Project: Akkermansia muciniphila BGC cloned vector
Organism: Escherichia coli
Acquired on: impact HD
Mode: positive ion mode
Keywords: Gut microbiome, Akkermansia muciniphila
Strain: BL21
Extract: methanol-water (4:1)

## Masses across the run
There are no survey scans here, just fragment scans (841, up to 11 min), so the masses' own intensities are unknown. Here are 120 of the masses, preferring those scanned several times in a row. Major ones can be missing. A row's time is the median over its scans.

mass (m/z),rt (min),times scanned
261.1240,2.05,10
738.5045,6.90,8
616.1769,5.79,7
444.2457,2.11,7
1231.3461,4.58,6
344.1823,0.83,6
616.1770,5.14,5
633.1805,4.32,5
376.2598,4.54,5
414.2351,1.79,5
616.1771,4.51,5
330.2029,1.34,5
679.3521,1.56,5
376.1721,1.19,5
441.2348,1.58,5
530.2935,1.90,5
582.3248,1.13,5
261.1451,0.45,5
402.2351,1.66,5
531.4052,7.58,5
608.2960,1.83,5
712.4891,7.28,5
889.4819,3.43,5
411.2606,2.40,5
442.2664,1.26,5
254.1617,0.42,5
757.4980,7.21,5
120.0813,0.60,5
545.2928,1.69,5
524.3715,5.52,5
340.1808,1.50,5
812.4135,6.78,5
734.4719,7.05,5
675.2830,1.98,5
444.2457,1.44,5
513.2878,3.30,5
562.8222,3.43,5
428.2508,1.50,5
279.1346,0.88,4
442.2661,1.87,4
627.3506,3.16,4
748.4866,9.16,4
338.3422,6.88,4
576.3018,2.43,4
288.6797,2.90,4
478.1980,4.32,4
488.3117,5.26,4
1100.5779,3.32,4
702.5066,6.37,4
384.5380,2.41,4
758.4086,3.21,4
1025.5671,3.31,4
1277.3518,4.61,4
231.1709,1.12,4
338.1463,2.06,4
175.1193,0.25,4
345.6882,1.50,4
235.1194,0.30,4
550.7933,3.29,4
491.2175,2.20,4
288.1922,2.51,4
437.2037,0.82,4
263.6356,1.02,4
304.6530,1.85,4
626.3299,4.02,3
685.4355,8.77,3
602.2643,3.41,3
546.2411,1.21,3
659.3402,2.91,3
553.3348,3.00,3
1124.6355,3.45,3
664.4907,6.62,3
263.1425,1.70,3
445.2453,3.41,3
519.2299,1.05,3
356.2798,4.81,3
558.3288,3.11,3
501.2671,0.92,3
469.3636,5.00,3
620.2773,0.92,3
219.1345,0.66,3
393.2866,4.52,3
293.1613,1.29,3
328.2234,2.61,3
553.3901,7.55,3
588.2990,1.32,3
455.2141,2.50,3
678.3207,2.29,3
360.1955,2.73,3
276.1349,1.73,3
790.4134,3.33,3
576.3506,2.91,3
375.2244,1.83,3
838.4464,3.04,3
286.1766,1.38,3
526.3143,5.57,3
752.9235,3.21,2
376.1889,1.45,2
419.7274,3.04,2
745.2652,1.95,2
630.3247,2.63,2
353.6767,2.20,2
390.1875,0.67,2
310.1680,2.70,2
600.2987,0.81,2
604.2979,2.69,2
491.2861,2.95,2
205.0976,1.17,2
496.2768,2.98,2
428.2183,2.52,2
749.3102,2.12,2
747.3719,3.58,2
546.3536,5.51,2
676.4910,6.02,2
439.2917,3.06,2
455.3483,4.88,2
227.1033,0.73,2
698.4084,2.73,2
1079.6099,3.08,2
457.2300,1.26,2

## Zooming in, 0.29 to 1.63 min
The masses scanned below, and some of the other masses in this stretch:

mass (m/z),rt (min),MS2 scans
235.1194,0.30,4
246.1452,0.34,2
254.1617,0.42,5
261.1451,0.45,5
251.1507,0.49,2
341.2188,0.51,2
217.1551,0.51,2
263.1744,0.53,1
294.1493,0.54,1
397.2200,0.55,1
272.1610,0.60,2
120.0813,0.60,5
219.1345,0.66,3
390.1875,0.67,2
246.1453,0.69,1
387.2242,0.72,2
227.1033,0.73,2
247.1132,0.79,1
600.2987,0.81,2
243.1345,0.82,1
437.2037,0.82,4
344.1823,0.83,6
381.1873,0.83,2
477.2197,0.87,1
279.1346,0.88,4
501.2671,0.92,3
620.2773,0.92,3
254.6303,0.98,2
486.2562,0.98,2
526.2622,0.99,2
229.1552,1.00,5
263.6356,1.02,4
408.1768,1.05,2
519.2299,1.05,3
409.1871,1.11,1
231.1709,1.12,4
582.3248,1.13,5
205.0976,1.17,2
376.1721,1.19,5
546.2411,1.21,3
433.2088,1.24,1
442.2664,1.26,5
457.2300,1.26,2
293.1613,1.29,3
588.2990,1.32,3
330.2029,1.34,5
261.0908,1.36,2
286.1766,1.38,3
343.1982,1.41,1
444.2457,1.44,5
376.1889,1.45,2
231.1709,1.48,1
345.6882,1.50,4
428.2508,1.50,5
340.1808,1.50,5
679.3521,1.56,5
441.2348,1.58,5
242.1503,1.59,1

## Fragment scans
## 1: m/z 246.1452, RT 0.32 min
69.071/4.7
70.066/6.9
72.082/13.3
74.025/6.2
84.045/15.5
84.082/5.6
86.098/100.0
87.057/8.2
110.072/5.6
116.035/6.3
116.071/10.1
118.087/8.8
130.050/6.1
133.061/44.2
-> Likely formula C10H19N3O4 ([M+H]+, ion C10H20N3O4+). (p = 0.99). Class: Carboxylic acids and derivatives.
Peak formulas, by exact mass: 69.071 C5H9+ | 84.045 C4H6NO+ | 84.082 C5H10N+ | 86.098 C5H12N+ | 87.057 C3H7N2O+ | 110.072 C5H8N3+ | 116.035 C4H6NO3+ | 116.071 C5H10NO2+ | 118.087 C5H12NO2+ | 130.050 C5H8NO3+ | 133.061 C4H9N2O3+

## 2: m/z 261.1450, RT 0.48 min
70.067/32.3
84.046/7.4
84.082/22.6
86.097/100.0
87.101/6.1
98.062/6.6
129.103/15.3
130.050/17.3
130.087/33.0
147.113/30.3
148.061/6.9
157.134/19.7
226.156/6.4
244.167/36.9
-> Likely formula C11H20N2O5 ([M+H]+, ion C11H21N2O5+). (p = 0.96).
Peak formulas, by exact mass: 84.046 C4H6NO+ | 84.082 C5H10N+ | 86.097 C5H12N+ | 129.103 C6H13N2O+ | 130.050 C5H8NO3+ | 130.087 C6H12NO2+ | 147.113 C6H15N2O2+ | 148.061 C5H10NO4+ | 157.134 C8H17N2O+

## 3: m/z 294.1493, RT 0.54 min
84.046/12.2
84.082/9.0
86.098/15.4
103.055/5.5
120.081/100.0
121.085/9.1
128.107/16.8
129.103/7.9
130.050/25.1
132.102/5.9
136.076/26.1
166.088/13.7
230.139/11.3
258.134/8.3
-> Small ions: 136.076 C8H10NO+, 132.102 C6H14NO2+, 130.050 C5H8NO3+, 129.103 C6H13N2O+, 128.107 C7H14NO+, 120.081 C8H10N+, 103.055 C8H7+. Commonly read as 136.076 (tyrosine immonium), 120.081 (phenylalanine immonium), though other structures fit. Ranked ion formulas (unconfirmed): C19H20NO2+ 0.25.

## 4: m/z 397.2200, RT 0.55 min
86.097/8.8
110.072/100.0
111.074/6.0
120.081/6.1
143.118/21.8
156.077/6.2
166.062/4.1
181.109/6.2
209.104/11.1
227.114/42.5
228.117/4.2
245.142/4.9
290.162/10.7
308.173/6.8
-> Likely formula C17H28N6O5 ([M+H]+, ion C17H29N6O5+). (p = 0.99). Class: Polypeptides.
Peak formulas, by exact mass: 86.097 C5H12N+ | 110.072 C5H8N3+ | 120.081 C8H10N+ | 143.118 C7H15N2O+ | 156.077 C6H10N3O2+ | 166.062 C7H8N3O2+ | 181.109 C8H13N4O+ | 209.104 C9H13N4O2+ | 227.114 C9H15N4O3+ | 290.162 C14H20N5O2+ | 308.173 C14H22N5O3+ (loss of C3H7NO2)
Chance of each structure for C17H28N6O5 [M+H]+: 12% CC(C)CC(NC(=O)CN)C(=O)NC(Cc1cnc[nH]1)C(=O)NC(C)C(=O)O (in silico) | 10% CCC(C)C(NC(=O)CN)C(=O)NC(Cc1cnc[nH]1)C(=O)NC(C)C(=O)O (in silico) | 78% something else

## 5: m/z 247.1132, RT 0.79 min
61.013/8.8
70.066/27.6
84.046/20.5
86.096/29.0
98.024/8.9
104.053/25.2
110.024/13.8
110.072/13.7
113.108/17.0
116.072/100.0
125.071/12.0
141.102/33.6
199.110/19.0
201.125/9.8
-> Neutral losses: CH4S to 199.110. Small ions: 116.072 C5H10NO2+, 113.108 C6H13N2+, 98.024 C4H4NO2+, 70.066 C4H8N+. Commonly read as 70.066 (proline immonium), though other structures fit.

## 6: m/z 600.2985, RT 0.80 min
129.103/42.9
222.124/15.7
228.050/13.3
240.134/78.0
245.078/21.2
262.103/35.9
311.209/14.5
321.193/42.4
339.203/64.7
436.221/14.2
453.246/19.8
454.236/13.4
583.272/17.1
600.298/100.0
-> Likely formula C25H41N7O10 ([M+H]+, ion C25H42N7O10+). (p = 0.99). Class: Peptidomimetics.
Peak formulas, by exact mass: 129.103 C6H13N2O+ | 222.124 C11H16N3O2+ | 228.050 C7H8N4O5+• | 240.134 C11H18N3O3+ | 262.103 C7H14N6O5+• | 454.236 C23H30N6O4+• | 583.272 C25H39N6O10+ (loss of NH3) | 600.298 C25H42N7O10+ (precursor)
Chance of each structure for C25H41N7O10 [M+H]+: 15% CC(C)C(NC(=O)C(CCCCN)NC(=O)C1CCC(=O)N1)C(=O)NC(CC(N)=O)C(=O)NC(CCC(=O)O)C(=O)O (in silico) | 85% something else

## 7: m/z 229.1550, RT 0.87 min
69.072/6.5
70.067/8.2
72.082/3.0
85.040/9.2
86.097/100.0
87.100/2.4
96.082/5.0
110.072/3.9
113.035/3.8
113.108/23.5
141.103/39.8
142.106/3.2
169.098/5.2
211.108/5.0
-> The ion is C11H21N2O3+. May be an in-source fragment. (p = 0.99).
Peak formulas, by exact mass: 85.040 C3H5N2O+ | 86.097 C5H12N+ | 96.082 C6H10N+ | 113.108 C6H13N2+ | 141.103 C7H13N2O+ (loss of C4H8O2) | 169.098 C8H13N2O2+ (loss of C3H8O)

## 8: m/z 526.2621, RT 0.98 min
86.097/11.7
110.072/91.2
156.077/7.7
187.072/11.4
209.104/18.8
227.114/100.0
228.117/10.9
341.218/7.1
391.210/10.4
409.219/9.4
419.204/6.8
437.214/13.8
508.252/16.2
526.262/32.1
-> Likely formula C22H35N7O8 ([M+H]+, ion C22H36N7O8+). (p = 0.96). Class: Polypeptides.
Peak formulas, by exact mass: 86.097 C5H12N+ | 110.072 C5H8N3+ | 156.077 C6H10N3O2+ | 209.104 C9H13N4O2+ | 419.204 C19H27N6O5+ | 437.214 C19H29N6O6+ (loss of C3H7NO2) | 508.252 C22H34N7O7+ (loss of H2O) | 526.262 C22H36N7O8+ (precursor)
Chance of each structure for C22H35N7O8 [M+H]+: 14% CCC(C)C(NC(=O)CNC(=O)C(N)CCC(=O)O)C(=O)NC(Cc1cnc[nH]1)C(=O)NC(C)C(=O)O (in silico) | 8% CC(C)CC(NC(=O)CNC(=O)C(N)CCC(=O)O)C(=O)NC(Cc1cnc[nH]1)C(=O)NC(C)C(=O)O | 78% something else

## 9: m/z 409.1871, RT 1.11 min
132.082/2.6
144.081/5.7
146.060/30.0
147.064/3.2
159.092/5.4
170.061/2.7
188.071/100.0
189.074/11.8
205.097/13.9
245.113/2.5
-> The ion is C22H25N4O4+. (p = 0.99). Class: Indoles and derivatives.
Peak formulas, by exact mass: 144.081 C10H10N+ | 146.060 C9H8NO+ | 159.092 C10H11N2+ | 188.071 C11H10NO2+ | 205.097 C11H13N2O2+

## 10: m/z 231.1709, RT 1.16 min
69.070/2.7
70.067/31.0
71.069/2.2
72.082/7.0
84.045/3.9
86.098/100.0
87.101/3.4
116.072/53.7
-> The ion is C11H23N2O3+. This scan alone may not settle the call.

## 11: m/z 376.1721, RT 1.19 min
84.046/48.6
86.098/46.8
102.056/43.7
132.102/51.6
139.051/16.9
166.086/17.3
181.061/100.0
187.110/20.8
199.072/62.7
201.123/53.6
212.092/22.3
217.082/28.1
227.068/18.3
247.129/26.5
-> [M+H]+ of C15H25N3O8; a weak lead is Glu-Asp-Leu, CC(C)CC(NC(=O)C(CC(=O)O)NC(=O)C(N)CCC(=O)O)C(=O)O or something close to it. (p = 0.50). Class: Polypeptides.
Peak formulas, by exact mass: 84.046 C4H6NO+ | 86.098 C5H12N+ | 102.056 C4H8NO2+ | 132.102 C6H14NO2+ | 139.051 C6H7N2O2+ | 166.086 C9H12NO2+ | 181.061 C8H9N2O3+ | 199.072 C8H11N2O4+ | 201.123 C9H17N2O3+ | 212.092 C10H14NO4+ | 217.082 C8H13N2O5+ | 247.129 C10H19N2O5+
Chance of each structure for C15H25N3O8 [M+H]+: 18% Glu-Asp-Leu, CC(C)CC(NC(=O)C(CC(=O)O)NC(=O)C(N)CCC(=O)O)C(=O)O | 8% Glu-Asp-Ile, CCC(C)C(NC(=O)C(CC(=O)O)NC(=O)C(N)CCC(=O)O)C(=O)O | 74% something else

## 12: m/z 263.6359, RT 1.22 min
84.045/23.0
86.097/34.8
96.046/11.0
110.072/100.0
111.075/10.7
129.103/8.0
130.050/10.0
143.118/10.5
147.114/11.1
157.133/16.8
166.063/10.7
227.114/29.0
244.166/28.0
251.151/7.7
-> Unassigned.

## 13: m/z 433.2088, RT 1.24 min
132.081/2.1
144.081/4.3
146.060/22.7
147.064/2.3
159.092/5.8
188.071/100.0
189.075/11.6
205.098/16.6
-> Likely formula C21H28N4O6 ([M+H]+, ion C21H29N4O6+). (p = 0.98).
Peak formulas, by exact mass: 144.081 C10H10N+ | 146.060 C9H8NO+ | 159.092 C10H11N2+ | 188.071 C11H10NO2+ | 205.098 C11H13N2O2+

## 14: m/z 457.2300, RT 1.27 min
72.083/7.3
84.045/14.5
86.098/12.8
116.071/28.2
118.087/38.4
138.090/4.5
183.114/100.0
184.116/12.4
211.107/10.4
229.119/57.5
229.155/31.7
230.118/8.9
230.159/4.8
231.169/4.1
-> Ion formula probably C20H33N4O8+. (p = 0.58).
Peak formulas, by exact mass: 84.045 C4H6NO+ | 86.098 C5H12N+ | 116.071 C5H10NO2+ | 118.087 C5H12NO2+ | 183.114 C9H15N2O2+ | 229.119 C10H17N2O4+ | 229.155 C11H21N2O3+ | 230.118 C14H16NO2+

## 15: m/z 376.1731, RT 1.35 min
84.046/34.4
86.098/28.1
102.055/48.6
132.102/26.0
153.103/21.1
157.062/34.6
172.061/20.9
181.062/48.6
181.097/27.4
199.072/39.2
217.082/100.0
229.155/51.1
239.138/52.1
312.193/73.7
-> Likely formula C15H25N3O8 ([M+H]+, ion C15H26N3O8+). This scan alone may not settle the call. (p = 0.76).
Peak formulas, by exact mass: 102.055 C4H8NO2+ | 132.102 C6H14NO2+ | 153.103 C8H13N2O+ | 157.062 C6H9N2O3+ | 172.061 C7H10NO4+ | 181.062 C8H9N2O3+ | 181.097 C9H13N2O2+ | 199.072 C8H11N2O4+ | 217.082 C8H13N2O5+ | 229.155 C11H21N2O3+
Chance of each structure for C15H25N3O8 [M+H]+: 7% Asp-Glu-Leu, CC(C)CC(NC(=O)C(CCC(=O)O)NC(=O)C(N)CC(=O)O)C(=O)O | 5% Asp-Glu-Ile, CCC(C)C(NC(=O)C(CCC(=O)O)NC(=O)C(N)CC(=O)O)C(=O)O | 3% Glu-Asp-Ile, CCC(C)C(NC(=O)C(CC(=O)O)NC(=O)C(N)CCC(=O)O)C(=O)O | 85% something else

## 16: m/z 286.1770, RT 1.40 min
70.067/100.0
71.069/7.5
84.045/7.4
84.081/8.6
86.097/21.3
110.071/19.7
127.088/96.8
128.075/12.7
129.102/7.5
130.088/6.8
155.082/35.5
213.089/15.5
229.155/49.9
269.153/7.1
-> Likely formula C13H23N3O4 ([M+H]+, ion C13H24N3O4+). (p = 0.98). Class: Polypeptides.
Peak formulas, by exact mass: 84.045 C4H6NO+ | 84.081 C5H10N+ | 86.097 C5H12N+ | 110.071 C5H8N3+ | 127.088 C6H11N2O+ | 129.102 C6H13N2O+ | 155.082 C7H11N2O2+ | 229.155 C11H21N2O3+ (loss of C2H3NO)

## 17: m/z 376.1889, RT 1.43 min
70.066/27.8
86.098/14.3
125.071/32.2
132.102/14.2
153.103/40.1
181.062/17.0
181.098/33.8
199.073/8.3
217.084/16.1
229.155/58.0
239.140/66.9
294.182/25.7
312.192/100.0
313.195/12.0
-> Ion formula probably C16H30N3O5S+. (p = 0.66).
Peak formulas, by exact mass: 70.066 C4H8N+ | 125.071 C6H9N2O+ | 132.102 C6H14NO2+ | 153.103 C8H13N2O+ | 181.062 C8H9N2O3+ | 181.098 C9H13N2O2+ | 199.073 C8H11N2O4+ | 229.155 C11H21N2O3+ | 239.140 C12H19N2O3+ | 294.182 C15H24N3O3+ | 312.192 C15H26N3O4+ (loss of CH4OS)

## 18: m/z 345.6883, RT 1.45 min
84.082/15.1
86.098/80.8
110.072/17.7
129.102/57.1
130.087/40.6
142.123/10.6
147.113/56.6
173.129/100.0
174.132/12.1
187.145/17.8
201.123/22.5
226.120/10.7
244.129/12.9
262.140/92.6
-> Small ions: 142.123 C8H16NO+, 130.087 C6H12NO2+, 110.072 C5H8N3+, 84.082 C5H10N+. Commonly read as 110.072 (histidine immonium), 84.082 (lysine or pipecolate immonium), though other structures fit.

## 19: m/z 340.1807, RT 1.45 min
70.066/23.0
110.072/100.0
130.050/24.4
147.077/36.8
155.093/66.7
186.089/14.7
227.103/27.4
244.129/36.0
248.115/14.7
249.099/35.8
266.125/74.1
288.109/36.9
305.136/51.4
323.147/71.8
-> Likely metal adduct ion. (p = 0.62)

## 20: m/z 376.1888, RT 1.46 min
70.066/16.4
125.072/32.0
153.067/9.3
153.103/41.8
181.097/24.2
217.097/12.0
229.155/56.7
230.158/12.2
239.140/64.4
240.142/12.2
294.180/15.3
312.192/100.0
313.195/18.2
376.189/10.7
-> Ion formula probably C16H30N3O5S+. (p = 0.66).
Peak formulas, by exact mass: 70.066 C4H8N+ | 125.072 C6H9N2O+ | 153.067 C7H9N2O2+ | 153.103 C8H13N2O+ | 229.155 C11H21N2O3+ | 239.140 C12H19N2O3+ | 312.192 C15H26N3O4+ (loss of CH4OS) | 376.189 C16H30N3O5S+ (precursor)

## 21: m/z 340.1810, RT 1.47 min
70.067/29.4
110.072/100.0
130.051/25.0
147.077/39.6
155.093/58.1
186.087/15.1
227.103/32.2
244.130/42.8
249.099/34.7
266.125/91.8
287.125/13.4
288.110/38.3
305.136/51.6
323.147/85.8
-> Small ions: 155.093 C6H11N4O+, 130.051 C5H8NO3+, 110.072 C5H8N3+. Commonly read as 110.072 (histidine immonium), though other structures fit.

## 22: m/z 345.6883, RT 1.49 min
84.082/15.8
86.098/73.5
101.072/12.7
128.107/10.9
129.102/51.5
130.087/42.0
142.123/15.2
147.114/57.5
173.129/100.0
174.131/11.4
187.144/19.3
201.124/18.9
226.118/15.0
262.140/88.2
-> Small ions: 130.087 C6H12NO2+, 101.072 C4H9N2O+.

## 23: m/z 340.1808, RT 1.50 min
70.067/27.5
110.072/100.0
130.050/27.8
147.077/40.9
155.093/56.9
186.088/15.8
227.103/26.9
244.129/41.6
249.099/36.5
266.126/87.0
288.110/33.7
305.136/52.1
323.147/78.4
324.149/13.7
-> Small ions: 155.093 C6H11N4O+, 130.050 C5H8NO3+, 110.072 C5H8N3+. Commonly read as 110.072 (histidine immonium), though other structures fit.

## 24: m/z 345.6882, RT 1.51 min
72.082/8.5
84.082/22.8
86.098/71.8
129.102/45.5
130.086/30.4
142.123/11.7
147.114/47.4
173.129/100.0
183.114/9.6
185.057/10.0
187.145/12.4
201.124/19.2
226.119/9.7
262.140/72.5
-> Small ions: 142.123 C8H16NO+, 72.082 C4H10N+.

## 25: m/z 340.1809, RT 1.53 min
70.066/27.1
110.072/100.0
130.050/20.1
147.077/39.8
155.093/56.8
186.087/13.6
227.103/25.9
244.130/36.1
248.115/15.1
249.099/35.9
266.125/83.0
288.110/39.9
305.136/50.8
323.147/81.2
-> Small ions: 155.093 C6H11N4O+, 130.050 C5H8NO3+, 110.072 C5H8N3+. Commonly read as 110.072 (histidine immonium), though other structures fit.

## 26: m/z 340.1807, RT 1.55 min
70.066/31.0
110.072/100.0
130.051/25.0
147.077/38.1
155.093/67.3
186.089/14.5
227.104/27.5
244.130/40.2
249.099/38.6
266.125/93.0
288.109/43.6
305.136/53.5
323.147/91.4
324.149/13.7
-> Small ions: 155.093 C6H11N4O+, 130.051 C5H8NO3+, 110.072 C5H8N3+. Commonly read as 110.072 (histidine immonium), though other structures fit.

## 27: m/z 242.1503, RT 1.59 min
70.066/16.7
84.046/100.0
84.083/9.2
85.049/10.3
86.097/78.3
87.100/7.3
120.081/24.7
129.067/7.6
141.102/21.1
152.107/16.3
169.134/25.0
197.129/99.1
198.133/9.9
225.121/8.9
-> Likely formula C11H19N3O3 ([M+H]+, ion C11H20N3O3+). (p = 0.91). Class: Carboxylic acids and derivatives. This scan alone may not settle the call.
Peak formulas, by exact mass: 70.066 C4H8N+ | 84.046 C4H6NO+ | 86.097 C5H12N+ | 120.081 C8H10N+ | 129.067 C5H9N2O2+ | 141.102 C7H13N2O+ | 152.107 C9H14NO+ (loss of C2H6N2O2) | 169.134 C9H17N2O+ (loss of C2H3NO2) | 197.129 C10H17N2O2+ (loss of CH3NO)
Chance of each structure for C11H19N3O3 [M+H]+: 46% CC(C)CC1NC(=O)C(CCC(N)=O)NC1=O | 4% 3-(5-butan-2-yl-3,6-dioxopiperazin-2-yl)propanamide, CCC(C)C1NC(=O)C(CCC(N)=O)NC1=O (in silico) | 50% something else

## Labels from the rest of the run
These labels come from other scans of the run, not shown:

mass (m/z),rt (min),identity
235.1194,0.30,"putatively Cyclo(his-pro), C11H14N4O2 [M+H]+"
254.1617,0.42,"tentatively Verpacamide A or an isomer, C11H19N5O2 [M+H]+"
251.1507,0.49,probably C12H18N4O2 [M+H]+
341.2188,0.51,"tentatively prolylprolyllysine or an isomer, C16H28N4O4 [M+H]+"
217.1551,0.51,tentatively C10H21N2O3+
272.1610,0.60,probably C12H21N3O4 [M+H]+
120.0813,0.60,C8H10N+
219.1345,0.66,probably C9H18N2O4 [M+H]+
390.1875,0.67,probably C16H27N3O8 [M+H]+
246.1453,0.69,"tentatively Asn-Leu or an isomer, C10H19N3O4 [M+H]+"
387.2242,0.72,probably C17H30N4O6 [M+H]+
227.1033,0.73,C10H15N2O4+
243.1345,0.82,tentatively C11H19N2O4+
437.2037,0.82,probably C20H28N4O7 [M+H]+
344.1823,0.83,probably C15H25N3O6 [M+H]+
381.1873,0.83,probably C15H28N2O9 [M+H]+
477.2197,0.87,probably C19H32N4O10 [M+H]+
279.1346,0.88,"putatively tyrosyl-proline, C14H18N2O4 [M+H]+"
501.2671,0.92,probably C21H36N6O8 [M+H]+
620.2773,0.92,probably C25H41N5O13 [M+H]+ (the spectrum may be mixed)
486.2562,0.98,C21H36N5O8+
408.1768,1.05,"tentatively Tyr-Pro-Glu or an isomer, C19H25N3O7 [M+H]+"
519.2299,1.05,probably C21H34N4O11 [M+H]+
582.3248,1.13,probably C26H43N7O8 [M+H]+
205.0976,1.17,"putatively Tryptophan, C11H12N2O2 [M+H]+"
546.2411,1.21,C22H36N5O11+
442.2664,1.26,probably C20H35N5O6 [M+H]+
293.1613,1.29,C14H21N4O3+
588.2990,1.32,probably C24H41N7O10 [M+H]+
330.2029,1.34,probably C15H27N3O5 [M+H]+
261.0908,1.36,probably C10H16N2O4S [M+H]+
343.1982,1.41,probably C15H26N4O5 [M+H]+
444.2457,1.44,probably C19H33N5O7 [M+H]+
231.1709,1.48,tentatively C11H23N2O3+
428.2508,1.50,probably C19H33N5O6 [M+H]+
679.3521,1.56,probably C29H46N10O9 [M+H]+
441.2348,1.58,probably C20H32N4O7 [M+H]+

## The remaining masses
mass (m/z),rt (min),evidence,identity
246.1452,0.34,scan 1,probably C10H19N3O4 [M+H]+
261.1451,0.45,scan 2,probably C11H20N2O5 [M+H]+
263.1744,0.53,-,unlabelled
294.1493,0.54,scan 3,unlabelled
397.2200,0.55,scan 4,probably C17H28N6O5 [M+H]+
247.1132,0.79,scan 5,unlabelled
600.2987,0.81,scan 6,probably C25H41N7O10 [M+H]+
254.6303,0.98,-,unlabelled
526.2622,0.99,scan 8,probably C22H35N7O8 [M+H]+
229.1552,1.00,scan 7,C11H21N2O3+
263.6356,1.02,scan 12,unlabelled
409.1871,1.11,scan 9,C22H25N4O4+
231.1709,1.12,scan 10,probably C11H23N2O3+
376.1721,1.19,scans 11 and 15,"tentatively Glu-Asp-Leu or an isomer, C15H25N3O8 [M+H]+"
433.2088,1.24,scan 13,probably C21H28N4O6 [M+H]+
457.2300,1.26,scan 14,tentatively C20H33N4O8+
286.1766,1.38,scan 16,probably C13H23N3O4 [M+H]+
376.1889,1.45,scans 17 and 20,tentatively C16H30N3O5S+
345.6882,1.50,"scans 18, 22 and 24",unlabelled
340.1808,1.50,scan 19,probably a metal adduct ion
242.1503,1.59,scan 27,probably C11H19N3O3 [M+H]+